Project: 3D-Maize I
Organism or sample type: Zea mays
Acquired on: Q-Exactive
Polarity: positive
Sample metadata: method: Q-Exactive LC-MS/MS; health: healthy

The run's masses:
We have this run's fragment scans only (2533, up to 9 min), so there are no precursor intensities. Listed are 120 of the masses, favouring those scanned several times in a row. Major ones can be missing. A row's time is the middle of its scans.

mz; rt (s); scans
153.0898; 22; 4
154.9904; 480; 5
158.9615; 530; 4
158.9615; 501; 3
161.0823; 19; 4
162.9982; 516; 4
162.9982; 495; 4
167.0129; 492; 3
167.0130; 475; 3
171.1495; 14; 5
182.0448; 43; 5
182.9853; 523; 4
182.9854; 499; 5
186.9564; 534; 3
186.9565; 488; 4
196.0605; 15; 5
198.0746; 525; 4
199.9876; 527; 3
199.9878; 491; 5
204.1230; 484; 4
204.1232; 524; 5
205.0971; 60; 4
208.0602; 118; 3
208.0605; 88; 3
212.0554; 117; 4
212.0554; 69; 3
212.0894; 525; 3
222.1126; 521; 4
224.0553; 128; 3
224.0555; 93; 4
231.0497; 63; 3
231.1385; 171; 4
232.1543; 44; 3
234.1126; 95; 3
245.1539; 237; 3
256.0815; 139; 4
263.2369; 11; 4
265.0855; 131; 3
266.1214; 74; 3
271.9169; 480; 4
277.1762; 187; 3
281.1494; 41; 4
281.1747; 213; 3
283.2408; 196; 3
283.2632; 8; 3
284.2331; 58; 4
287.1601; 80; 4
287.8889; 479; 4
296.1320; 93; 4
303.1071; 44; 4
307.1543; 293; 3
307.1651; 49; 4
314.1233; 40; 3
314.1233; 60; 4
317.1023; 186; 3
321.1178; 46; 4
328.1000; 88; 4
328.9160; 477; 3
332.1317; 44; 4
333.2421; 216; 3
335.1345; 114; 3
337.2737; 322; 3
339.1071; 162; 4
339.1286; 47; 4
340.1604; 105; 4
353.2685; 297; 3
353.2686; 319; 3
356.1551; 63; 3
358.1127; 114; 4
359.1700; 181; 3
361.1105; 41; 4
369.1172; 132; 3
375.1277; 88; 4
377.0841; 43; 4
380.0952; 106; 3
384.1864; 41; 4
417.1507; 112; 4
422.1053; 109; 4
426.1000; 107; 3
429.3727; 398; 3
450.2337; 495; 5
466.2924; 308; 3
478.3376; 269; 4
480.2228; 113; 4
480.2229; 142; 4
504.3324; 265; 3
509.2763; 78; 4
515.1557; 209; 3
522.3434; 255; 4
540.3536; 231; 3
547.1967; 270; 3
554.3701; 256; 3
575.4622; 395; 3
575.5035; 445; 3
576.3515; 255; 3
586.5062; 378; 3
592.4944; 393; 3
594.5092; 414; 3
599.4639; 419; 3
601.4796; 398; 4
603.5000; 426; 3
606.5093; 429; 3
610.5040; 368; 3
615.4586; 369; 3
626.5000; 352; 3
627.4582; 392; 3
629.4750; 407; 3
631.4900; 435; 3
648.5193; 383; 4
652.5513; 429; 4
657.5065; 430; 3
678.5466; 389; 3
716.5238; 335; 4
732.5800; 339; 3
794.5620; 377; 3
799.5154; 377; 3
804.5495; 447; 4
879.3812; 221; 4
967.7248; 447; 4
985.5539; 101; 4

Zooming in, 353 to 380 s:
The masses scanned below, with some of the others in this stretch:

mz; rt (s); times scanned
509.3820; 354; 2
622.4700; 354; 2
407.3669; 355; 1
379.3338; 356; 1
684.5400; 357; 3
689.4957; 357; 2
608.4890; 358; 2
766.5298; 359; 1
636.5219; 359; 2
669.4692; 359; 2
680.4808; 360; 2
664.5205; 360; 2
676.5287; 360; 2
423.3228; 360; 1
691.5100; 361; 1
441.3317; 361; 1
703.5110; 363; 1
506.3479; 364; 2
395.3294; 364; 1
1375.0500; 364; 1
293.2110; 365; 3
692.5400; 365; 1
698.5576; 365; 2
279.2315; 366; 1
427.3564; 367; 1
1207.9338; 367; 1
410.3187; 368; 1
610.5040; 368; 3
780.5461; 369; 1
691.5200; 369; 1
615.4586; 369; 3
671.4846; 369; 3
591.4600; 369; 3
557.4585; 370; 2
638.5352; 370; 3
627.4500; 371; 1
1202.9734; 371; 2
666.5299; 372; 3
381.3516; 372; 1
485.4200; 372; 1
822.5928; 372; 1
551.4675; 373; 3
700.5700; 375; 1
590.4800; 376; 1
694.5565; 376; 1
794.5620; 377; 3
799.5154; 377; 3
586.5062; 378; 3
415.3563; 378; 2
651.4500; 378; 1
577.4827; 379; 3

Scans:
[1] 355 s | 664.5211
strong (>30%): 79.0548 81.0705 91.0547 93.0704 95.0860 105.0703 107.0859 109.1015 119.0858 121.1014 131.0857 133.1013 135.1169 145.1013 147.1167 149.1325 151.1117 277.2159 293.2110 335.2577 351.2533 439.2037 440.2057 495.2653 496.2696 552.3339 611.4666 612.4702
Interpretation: By mass alone: 149.1325 C11H17+, 147.1167 C11H15+, 145.1013 C11H13+, 135.1169 C10H15+, 133.1013 C10H13+, 131.0857 C10H11+, 121.1014 C9H13+, 119.0858 C9H11+, 109.1015 C8H13+, 107.0859 C8H11+, 105.0703 C8H9+, 95.0860 C7H11+, 93.0704 C7H9+, 91.0547 C7H7+, 81.0705 C6H9+, 79.0548 C6H7+. Formula: undetermined. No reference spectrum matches.

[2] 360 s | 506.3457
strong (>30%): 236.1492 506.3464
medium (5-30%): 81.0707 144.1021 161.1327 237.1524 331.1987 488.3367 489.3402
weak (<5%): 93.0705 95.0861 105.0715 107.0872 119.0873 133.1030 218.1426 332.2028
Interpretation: LDGTS 19:5, C29H47NO6, [M+H]+; lyso-DGTS or lyso-DGTA betaine lipid by its class-specific fragments.
Peak formulas, by exact mass:
  81.0707 = C6H9+
  93.0705 = C7H9+
  95.0861 = C7H11+
  144.1021 = C7H14NO2+
  161.1327 = C12H17+
  236.1492 = C10H22NO5+
  488.3367 = C29H46NO5+ (loss of H2O)
  506.3464 = C29H48NO6+ (precursor)

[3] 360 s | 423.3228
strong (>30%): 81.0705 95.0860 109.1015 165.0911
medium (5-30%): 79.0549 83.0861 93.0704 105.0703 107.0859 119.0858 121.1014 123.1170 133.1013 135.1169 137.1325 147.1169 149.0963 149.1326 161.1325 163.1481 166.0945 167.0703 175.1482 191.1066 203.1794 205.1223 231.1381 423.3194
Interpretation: Ion formula C29H43O2+; adduct and structure open. Class: Prenol lipids.
Peak formulas, by exact mass:
  79.0549 = C6H7+
  81.0705 = C6H9+
  83.0861 = C6H11+
  93.0704 = C7H9+
  95.0860 = C7H11+
  105.0703 = C8H9+
  107.0859 = C8H11+
  109.1015 = C8H13+
  119.0858 = C9H11+
  121.1014 = C9H13+
  123.1170 = C9H15+
  133.1013 = C10H13+
  135.1169 = C10H15+
  137.1325 = C10H17+
  147.1169 = C11H15+
  149.0963 = C10H13O+
  149.1326 = C11H17+
  161.1325 = C12H17+
  163.1481 = C12H19+
  165.0911 = C10H13O2+
  175.1482 = C13H19+
  191.1066 = C12H15O2+
  203.1794 = C15H23+
  205.1223 = C13H17O2+
  231.1381 = C15H19O2+ (loss of C14H24)

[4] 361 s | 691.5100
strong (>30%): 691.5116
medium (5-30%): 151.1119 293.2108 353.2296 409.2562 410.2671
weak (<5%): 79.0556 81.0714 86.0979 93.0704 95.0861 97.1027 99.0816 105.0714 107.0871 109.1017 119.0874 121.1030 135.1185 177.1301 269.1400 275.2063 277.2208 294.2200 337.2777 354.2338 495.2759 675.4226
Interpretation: By mass alone: 109.1017 C8H13+, 95.0861 C7H11+, 93.0704 C7H9+. Formula: undetermined. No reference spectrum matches.

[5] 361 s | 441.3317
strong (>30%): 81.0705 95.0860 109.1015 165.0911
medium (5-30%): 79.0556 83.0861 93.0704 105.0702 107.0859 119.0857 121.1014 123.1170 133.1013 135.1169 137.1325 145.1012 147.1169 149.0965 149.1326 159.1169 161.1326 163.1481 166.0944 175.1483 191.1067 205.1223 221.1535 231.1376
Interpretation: Formula candidates: C24H45N2O5+, score 0.78. If C24H45N2O5+: assigned ions: 231.1376 C15H19O2+, 221.1535 C14H21O2+, 205.1223 C13H17O2+, 191.1067 C12H15O2+, 175.1483 C13H19+, 165.0911 C10H13O2+, 163.1481 C12H19+, 161.1326 C12H17+, 159.1169 C12H15+, 149.1326 C11H17+, 149.0965 C10H13O+, 147.1169 C11H15+, 145.1012 C11H13+, 137.1325 C10H17+, 135.1169 C10H15+, 133.1013 C10H13+, 123.1170 C9H15+, 121.1014 C9H13+, 119.0857 C9H11+, 109.1015 C8H13+, 107.0859 C8H11+, 105.0702 C8H9+, 95.0860 C7H11+, 93.0704 C7H9+, 83.0861 C6H11+, 81.0705 C6H9+. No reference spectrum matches.

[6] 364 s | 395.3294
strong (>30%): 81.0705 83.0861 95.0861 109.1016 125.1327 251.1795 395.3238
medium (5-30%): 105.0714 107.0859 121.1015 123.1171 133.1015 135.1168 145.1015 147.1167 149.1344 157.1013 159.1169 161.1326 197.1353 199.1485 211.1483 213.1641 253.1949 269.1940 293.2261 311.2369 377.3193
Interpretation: Losses from the precursor: H2O to 377.3193. By mass alone: 161.1326 C12H17+, 159.1169 C12H15+, 157.1013 C12H13+, 147.1167 C11H15+, 145.1015 C11H13+, 135.1168 C10H15+, 133.1015 C10H13+, 125.1327 C9H17+, 123.1171 C9H15+, 121.1015 C9H13+, 109.1016 C8H13+, 107.0859 C8H11+, 95.0861 C7H11+, 83.0861 C6H11+, 81.0705 C6H9+. Formula: undetermined. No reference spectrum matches.

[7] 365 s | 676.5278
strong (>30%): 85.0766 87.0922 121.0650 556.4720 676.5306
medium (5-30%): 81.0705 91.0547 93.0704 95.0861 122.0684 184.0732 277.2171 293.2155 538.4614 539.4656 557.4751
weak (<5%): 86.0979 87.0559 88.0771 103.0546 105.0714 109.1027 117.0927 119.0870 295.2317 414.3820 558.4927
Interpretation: By mass alone: 103.0546 C8H7+, 95.0861 C7H11+, 93.0704 C7H9+, 91.0547 C7H7+, 87.0922 C4H11N2+, 87.0559 C3H7N2O+, 85.0766 C4H9N2+, 81.0705 C6H9+. Formula: undetermined. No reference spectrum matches.

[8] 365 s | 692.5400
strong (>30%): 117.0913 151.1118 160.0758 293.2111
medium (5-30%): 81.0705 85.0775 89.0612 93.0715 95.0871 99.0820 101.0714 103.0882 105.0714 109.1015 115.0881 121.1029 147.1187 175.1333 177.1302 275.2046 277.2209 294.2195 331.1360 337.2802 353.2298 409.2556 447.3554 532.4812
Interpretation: By mass alone: 117.0913 C6H13O2+, 109.1015 C8H13+, 101.0714 C4H9N2O+, 81.0705 C6H9+. Formula: undetermined. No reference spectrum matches.

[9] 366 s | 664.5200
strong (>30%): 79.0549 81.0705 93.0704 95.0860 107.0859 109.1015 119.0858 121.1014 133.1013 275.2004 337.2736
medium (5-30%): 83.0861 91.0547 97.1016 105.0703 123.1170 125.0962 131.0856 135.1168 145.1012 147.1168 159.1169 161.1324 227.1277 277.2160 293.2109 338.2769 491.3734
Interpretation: By mass alone: 161.1324 C12H17+, 159.1169 C12H15+, 147.1168 C11H15+, 145.1012 C11H13+, 135.1168 C10H15+, 133.1013 C10H13+, 131.0856 C10H11+, 123.1170 C9H15+, 121.1014 C9H13+, 119.0858 C9H11+, 109.1015 C8H13+, 107.0859 C8H11+, 105.0703 C8H9+, 97.1016 C7H13+, 95.0860 C7H11+, 93.0704 C7H9+, 91.0547 C7H7+, 83.0861 C6H11+, 81.0705 C6H9+, 79.0549 C6H7+. Formula: undetermined. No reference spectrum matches.

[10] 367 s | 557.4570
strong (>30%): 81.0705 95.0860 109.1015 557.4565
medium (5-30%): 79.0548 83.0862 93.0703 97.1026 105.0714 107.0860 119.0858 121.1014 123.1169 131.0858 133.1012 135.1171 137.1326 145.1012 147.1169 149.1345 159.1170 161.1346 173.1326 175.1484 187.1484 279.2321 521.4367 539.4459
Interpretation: Best ion formula, uncertain: C36H61O4+.
Peak formulas, by exact mass:
  79.0548 = C6H7+
  81.0705 = C6H9+
  83.0862 = C6H11+
  93.0703 = C7H9+
  95.0860 = C7H11+
  107.0860 = C8H11+
  109.1015 = C8H13+
  119.0858 = C9H11+
  121.1014 = C9H13+
  123.1169 = C9H15+
  131.0858 = C10H11+
  133.1012 = C10H13+
  135.1171 = C10H15+
  137.1326 = C10H17+
  145.1012 = C11H13+
  147.1169 = C11H15+
  159.1170 = C12H15+
  173.1326 = C13H17+
  175.1484 = C13H19+
  187.1484 = C14H19+
  279.2321 = C18H31O2+
  521.4367 = C36H57O2+ (loss of 2 H2O)
  539.4459 = C36H59O3+ (loss of H2O)
  557.4565 = C36H61O4+ (precursor)

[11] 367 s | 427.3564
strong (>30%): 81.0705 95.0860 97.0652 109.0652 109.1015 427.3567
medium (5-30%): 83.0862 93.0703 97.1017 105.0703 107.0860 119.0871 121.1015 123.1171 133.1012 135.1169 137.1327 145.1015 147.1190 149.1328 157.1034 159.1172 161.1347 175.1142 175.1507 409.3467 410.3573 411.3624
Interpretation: Likely formula C29H46O2 ([M+H]+, ion C29H47O2+). Class: Steroids and steroid derivatives.
Peak formulas, by exact mass:
  81.0705 = C6H9+
  83.0862 = C6H11+
  93.0703 = C7H9+
  95.0860 = C7H11+
  97.0652 = C6H9O+
  97.1017 = C7H13+
  105.0703 = C8H9+
  107.0860 = C8H11+
  109.0652 = C7H9O+
  109.1015 = C8H13+
  121.1015 = C9H13+
  123.1171 = C9H15+
  133.1012 = C10H13+
  135.1169 = C10H15+
  137.1327 = C10H17+
  145.1015 = C11H13+
  149.1328 = C11H17+
  159.1172 = C12H15+
  409.3467 = C29H45O+ (loss of H2O)
  410.3573 = C29H46O+•
  427.3567 = C29H47O2+ (precursor)
Possible structures for C29H46O2 [M+H]+ (probability):
  CCC(C=CC(C)C1CCC2C3CCC4=CC(=O)CCC4(C)C3CCC12C)C(C)CO, p=7%
  C=CC(O)(CCC(C)C1CCC2C3CCC4=CC(=O)CCC4(C)C3CCC12C)C(C)C, p=4%
  other, p=89%

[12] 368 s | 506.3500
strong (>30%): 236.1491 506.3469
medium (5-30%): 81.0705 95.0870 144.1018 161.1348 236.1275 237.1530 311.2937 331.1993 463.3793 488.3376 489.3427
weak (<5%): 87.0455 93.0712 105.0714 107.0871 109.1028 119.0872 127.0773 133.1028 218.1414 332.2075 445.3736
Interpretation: lyso-DGTS or lyso-DGTA betaine lipid; LDGTS 19:5; C29H47NO6; [M+H]+. Double-bond position and branching are not determined.
Peak formulas, by exact mass:
  81.0705 = C6H9+
  144.1018 = C7H14NO2+
  236.1275 = C13H18NO3+
  236.1491 = C10H22NO5+
  311.2937 = C20H39O2+ (loss of C9H9NO4)
  488.3376 = C29H46NO5+ (loss of H2O)
  506.3469 = C29H48NO6+ (precursor)

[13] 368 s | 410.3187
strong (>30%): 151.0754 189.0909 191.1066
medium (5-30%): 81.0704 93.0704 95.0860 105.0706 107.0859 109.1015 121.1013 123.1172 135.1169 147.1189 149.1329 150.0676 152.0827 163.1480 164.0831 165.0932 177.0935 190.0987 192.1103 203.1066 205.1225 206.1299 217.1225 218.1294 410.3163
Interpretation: The ion is best explained as C28H42O2+.
Peak formulas, by exact mass:
  81.0704 = C6H9+
  93.0704 = C7H9+
  95.0860 = C7H11+
  105.0706 = C8H9+
  107.0859 = C8H11+
  109.1015 = C8H13+
  121.1013 = C9H13+
  123.1172 = C9H15+
  135.1169 = C10H15+
  149.1329 = C11H17+
  150.0676 = C9H10O2+•
  151.0754 = C9H11O2+
  152.0827 = C9H12O2+•
  163.1480 = C12H19+
  189.0909 = C12H13O2+
  191.1066 = C12H15O2+
  203.1066 = C13H15O2+
  205.1225 = C13H17O2+
  206.1299 = C13H18O2+•
  217.1225 = C14H17O2+ (loss of C14H25)
  410.3163 = C28H42O2+ (precursor)

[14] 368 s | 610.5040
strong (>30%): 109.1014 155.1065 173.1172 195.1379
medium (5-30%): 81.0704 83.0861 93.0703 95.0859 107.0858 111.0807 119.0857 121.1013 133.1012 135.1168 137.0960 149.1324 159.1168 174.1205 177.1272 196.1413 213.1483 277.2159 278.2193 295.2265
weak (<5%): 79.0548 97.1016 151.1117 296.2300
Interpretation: Likely formula C36H64O6 ([M+NH4]+, ion C36H68NO6+). Class: Fatty Acyls.
Peak formulas, by exact mass:
  79.0548 = C6H7+
  81.0704 = C6H9+
  83.0861 = C6H11+
  93.0703 = C7H9+
  95.0859 = C7H11+
  97.1016 = C7H13+
  107.0858 = C8H11+
  109.1014 = C8H13+
  111.0807 = C7H11O+
  119.0857 = C9H11+
  121.1013 = C9H13+
  133.1012 = C10H13+
  135.1168 = C10H15+
  137.0960 = C9H13O+
  149.1324 = C11H17+
  151.1117 = C10H15O+
  155.1065 = C9H15O2+
  159.1168 = C12H15+
  173.1172 = C9H17O3+
  177.1272 = C12H17O+
  195.1379 = C12H19O2+
  213.1483 = C12H21O3+
  277.2159 = C18H29O2+
  295.2265 = C18H31O3+

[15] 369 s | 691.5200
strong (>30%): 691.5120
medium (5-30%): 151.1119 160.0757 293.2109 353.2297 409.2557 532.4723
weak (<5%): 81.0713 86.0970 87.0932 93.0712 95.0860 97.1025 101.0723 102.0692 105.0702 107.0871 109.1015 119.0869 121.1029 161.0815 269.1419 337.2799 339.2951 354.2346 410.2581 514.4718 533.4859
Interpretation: By mass alone: 109.1015 C8H13+, 105.0702 C8H9+, 95.0860 C7H11+, 86.0970 C5H12N+. Formula: undetermined. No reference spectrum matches.

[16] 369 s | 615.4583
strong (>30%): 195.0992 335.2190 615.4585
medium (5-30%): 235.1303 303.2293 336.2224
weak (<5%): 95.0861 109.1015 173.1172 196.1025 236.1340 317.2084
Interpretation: Comes out with scan 14, and the two masses fit one molecule, C36H64O6, as [M+NH4]+ there and [M+Na]+ here. The ion is then C36H64NaO6+.
Peak formulas, by exact mass:
  109.1015 = C8H13+
  173.1172 = C9H17O3+
  195.0992 = C9H16NaO3+
  235.1303 = C12H20NaO3+
  303.2293 = C18H32NaO2+
  335.2190 = C18H32NaO4+
  615.4585 = C36H64NaO6+ (precursor)

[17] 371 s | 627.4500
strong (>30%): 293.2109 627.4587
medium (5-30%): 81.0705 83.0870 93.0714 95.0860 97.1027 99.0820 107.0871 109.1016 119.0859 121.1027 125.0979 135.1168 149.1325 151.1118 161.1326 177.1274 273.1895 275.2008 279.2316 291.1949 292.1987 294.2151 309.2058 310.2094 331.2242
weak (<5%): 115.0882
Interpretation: By mass alone: 161.1326 C12H17+, 149.1325 C11H17+, 135.1168 C10H15+, 119.0859 C9H11+, 109.1016 C8H13+, 95.0860 C7H11+, 81.0705 C6H9+. Formula: undetermined. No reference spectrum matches.

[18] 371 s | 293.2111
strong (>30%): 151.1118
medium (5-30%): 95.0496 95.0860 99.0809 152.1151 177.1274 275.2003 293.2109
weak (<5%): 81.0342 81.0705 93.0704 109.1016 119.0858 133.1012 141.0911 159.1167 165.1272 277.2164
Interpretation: Ion formula C18H29O3+; adduct and structure open.
Peak formulas, by exact mass:
  81.0342 = C5H5O+
  81.0705 = C6H9+
  93.0704 = C7H9+
  95.0496 = C6H7O+ (loss of C12H22O2)
  95.0860 = C7H11+ (loss of C11H18O3)
  99.0809 = C6H11O+ (loss of C12H18O2)
  151.1118 = C10H15O+ (loss of C8H14O2)
  177.1274 = C12H17O+ (loss of C6H12O2)
  275.2003 = C18H27O2+ (loss of H2O)
  293.2109 = C18H29O3+ (precursor)

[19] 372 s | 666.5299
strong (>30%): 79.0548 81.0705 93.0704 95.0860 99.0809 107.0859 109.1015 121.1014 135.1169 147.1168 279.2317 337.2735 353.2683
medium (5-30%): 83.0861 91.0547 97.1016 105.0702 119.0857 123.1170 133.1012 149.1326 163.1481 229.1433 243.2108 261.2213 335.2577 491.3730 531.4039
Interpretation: Best ion formula, uncertain: C39H72NO7+. This ion alone may not settle the call.
Peak formulas, by exact mass:
  79.0548 = C6H7+
  81.0705 = C6H9+
  83.0861 = C6H11+
  91.0547 = C7H7+
  93.0704 = C7H9+
  95.0860 = C7H11+
  97.1016 = C7H13+
  99.0809 = C6H11O+
  105.0702 = C8H9+
  107.0859 = C8H11+
  109.1015 = C8H13+
  119.0857 = C9H11+
  121.1014 = C9H13+
  123.1170 = C9H15+
  133.1012 = C10H13+
  135.1169 = C10H15+
  147.1168 = C11H15+
  149.1326 = C11H17+
  163.1481 = C12H19+
  229.1433 = C12H21O4+
  243.2108 = C18H27+
  261.2213 = C18H29O+
  279.2317 = C18H31O2+
  335.2577 = C21H35O3+
  337.2735 = C21H37O3+
  353.2683 = C21H37O4+
  491.3730 = C30H51O5+ (loss of C9H21NO2)

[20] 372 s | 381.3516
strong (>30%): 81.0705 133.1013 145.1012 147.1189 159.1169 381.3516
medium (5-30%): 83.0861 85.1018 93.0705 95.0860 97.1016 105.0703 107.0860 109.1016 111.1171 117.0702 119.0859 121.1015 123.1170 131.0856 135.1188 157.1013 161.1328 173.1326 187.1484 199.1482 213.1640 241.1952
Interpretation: Likely formula C28H48O2 ([M+H-2H2O]+, ion C28H45+).
Peak formulas, by exact mass:
  81.0705 = C6H9+
  83.0861 = C6H11+
  85.1018 = C6H13+
  93.0705 = C7H9+
  95.0860 = C7H11+
  97.1016 = C7H13+
  105.0703 = C8H9+
  107.0860 = C8H11+
  109.1016 = C8H13+
  111.1171 = C8H15+
  117.0702 = C9H9+
  119.0859 = C9H11+
  121.1015 = C9H13+
  123.1170 = C9H15+
  131.0856 = C10H11+
  133.1013 = C10H13+
  145.1012 = C11H13+
  157.1013 = C12H13+
  159.1169 = C12H15+
  161.1328 = C12H17+
  173.1326 = C13H17+
  187.1484 = C14H19+ (loss of C14H26)
  199.1482 = C15H19+ (loss of C13H26)
  213.1640 = C16H21+ (loss of C12H24)
  241.1952 = C18H25+ (loss of C10H20)
  381.3516 = C28H45+ (precursor)
Possible structures for C28H48O2 [M+H-2H2O]+ (probability):
  CC(C)C(C)CCC(C)C1CCC2C3C(O)C=C4CC(O)CCC4(C)C3CCC12C, p=10%
  other, p=90%

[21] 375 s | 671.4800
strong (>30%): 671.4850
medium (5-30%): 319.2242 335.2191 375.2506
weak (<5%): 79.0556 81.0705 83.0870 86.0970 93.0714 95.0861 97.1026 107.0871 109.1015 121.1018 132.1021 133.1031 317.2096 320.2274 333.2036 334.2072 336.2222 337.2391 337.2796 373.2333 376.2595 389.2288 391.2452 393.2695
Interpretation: By mass alone: 121.1018 C9H13+, 109.1015 C8H13+, 95.0861 C7H11+, 86.0970 C5H12N+, 81.0705 C6H9+. Formula: undetermined. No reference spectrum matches.

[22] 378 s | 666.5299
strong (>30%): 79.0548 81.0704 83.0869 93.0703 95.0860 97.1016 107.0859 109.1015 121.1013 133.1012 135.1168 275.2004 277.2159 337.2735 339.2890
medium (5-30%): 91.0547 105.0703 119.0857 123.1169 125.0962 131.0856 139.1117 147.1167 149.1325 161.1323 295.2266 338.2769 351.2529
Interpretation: Best ion formula, uncertain: C39H72NO7+.
Peak formulas, by exact mass:
  79.0548 = C6H7+
  81.0704 = C6H9+
  91.0547 = C7H7+
  93.0703 = C7H9+
  95.0860 = C7H11+
  97.1016 = C7H13+
  105.0703 = C8H9+
  107.0859 = C8H11+
  109.1015 = C8H13+
  119.0857 = C9H11+
  121.1013 = C9H13+
  123.1169 = C9H15+
  125.0962 = C8H13O+
  131.0856 = C10H11+
  133.1012 = C10H13+
  135.1168 = C10H15+
  139.1117 = C9H15O+
  147.1167 = C11H15+
  149.1325 = C11H17+
  161.1323 = C12H17+
  275.2004 = C18H27O2+
  277.2159 = C18H29O2+
  295.2266 = C18H31O3+
  337.2735 = C21H37O3+
  339.2890 = C21H39O3+
  351.2529 = C21H35O4+

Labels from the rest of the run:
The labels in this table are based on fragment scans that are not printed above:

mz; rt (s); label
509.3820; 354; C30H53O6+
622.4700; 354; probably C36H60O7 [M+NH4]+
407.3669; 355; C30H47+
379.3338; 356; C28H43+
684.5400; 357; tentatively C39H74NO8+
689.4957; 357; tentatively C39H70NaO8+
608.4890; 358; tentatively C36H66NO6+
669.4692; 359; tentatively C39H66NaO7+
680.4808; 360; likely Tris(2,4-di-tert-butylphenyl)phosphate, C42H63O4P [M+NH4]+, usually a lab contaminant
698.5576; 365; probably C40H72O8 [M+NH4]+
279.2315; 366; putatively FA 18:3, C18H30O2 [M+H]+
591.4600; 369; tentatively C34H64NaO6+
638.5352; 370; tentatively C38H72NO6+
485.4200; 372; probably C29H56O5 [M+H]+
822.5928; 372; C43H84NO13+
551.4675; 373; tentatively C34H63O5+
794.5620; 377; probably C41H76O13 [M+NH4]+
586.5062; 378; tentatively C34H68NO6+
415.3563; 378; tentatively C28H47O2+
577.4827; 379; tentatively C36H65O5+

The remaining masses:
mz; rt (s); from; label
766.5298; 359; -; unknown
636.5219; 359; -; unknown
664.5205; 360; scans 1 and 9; unknown
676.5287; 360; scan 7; unknown
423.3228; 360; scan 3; C29H43O2+
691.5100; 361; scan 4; unknown
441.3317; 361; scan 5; unknown
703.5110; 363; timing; probably [M+Na]+ of the molecule that gives 698.5576 (C40H72O8)
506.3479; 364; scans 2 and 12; LDGTS 19:5, C29H47NO6 [M+H]+
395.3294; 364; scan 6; unknown
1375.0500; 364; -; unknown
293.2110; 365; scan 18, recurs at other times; C18H29O3+ (perhaps background, or a peak's tail)
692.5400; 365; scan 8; unknown
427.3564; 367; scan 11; probably C29H46O2 [M+H]+
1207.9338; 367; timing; probably [2M+Na]+ of the molecule that gives 610.5040 (C36H64O6)
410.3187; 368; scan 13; C28H42O2+
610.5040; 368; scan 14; probably C36H64O6 [M+NH4]+
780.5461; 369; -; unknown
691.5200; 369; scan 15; unknown
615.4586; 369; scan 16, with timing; probably [M+Na]+ of the molecule that gives 610.5040 (C36H64O6)
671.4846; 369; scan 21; unknown
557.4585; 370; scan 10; tentatively C36H61O4+
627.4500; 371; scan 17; unknown
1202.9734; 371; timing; probably [2M+NH4]+ of the molecule that gives 610.5040 (C36H64O6)
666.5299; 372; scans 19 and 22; tentatively C39H72NO7+
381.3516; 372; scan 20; probably C28H48O2 [M+H-2H2O]+
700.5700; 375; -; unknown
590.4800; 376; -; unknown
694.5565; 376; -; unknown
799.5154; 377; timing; probably [M+Na]+ of the molecule that gives 794.5620 (C41H76O13)
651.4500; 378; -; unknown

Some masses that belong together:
- At 365 s, 2 masses probably come from one molecule, C40H72O8: 698.5576 [M+NH4]+ and 703.5110 [M+Na]+.
- At 368 s, 4 masses probably come from one molecule, C36H64O6: 610.5040 [M+NH4]+, 615.4586 [M+Na]+, 1207.9338 [2M+Na]+ and 1202.9734 [2M+NH4]+.
- At 377 s, 2 masses probably come from one molecule, C41H76O13: 794.5620 [M+NH4]+ and 799.5154 [M+Na]+.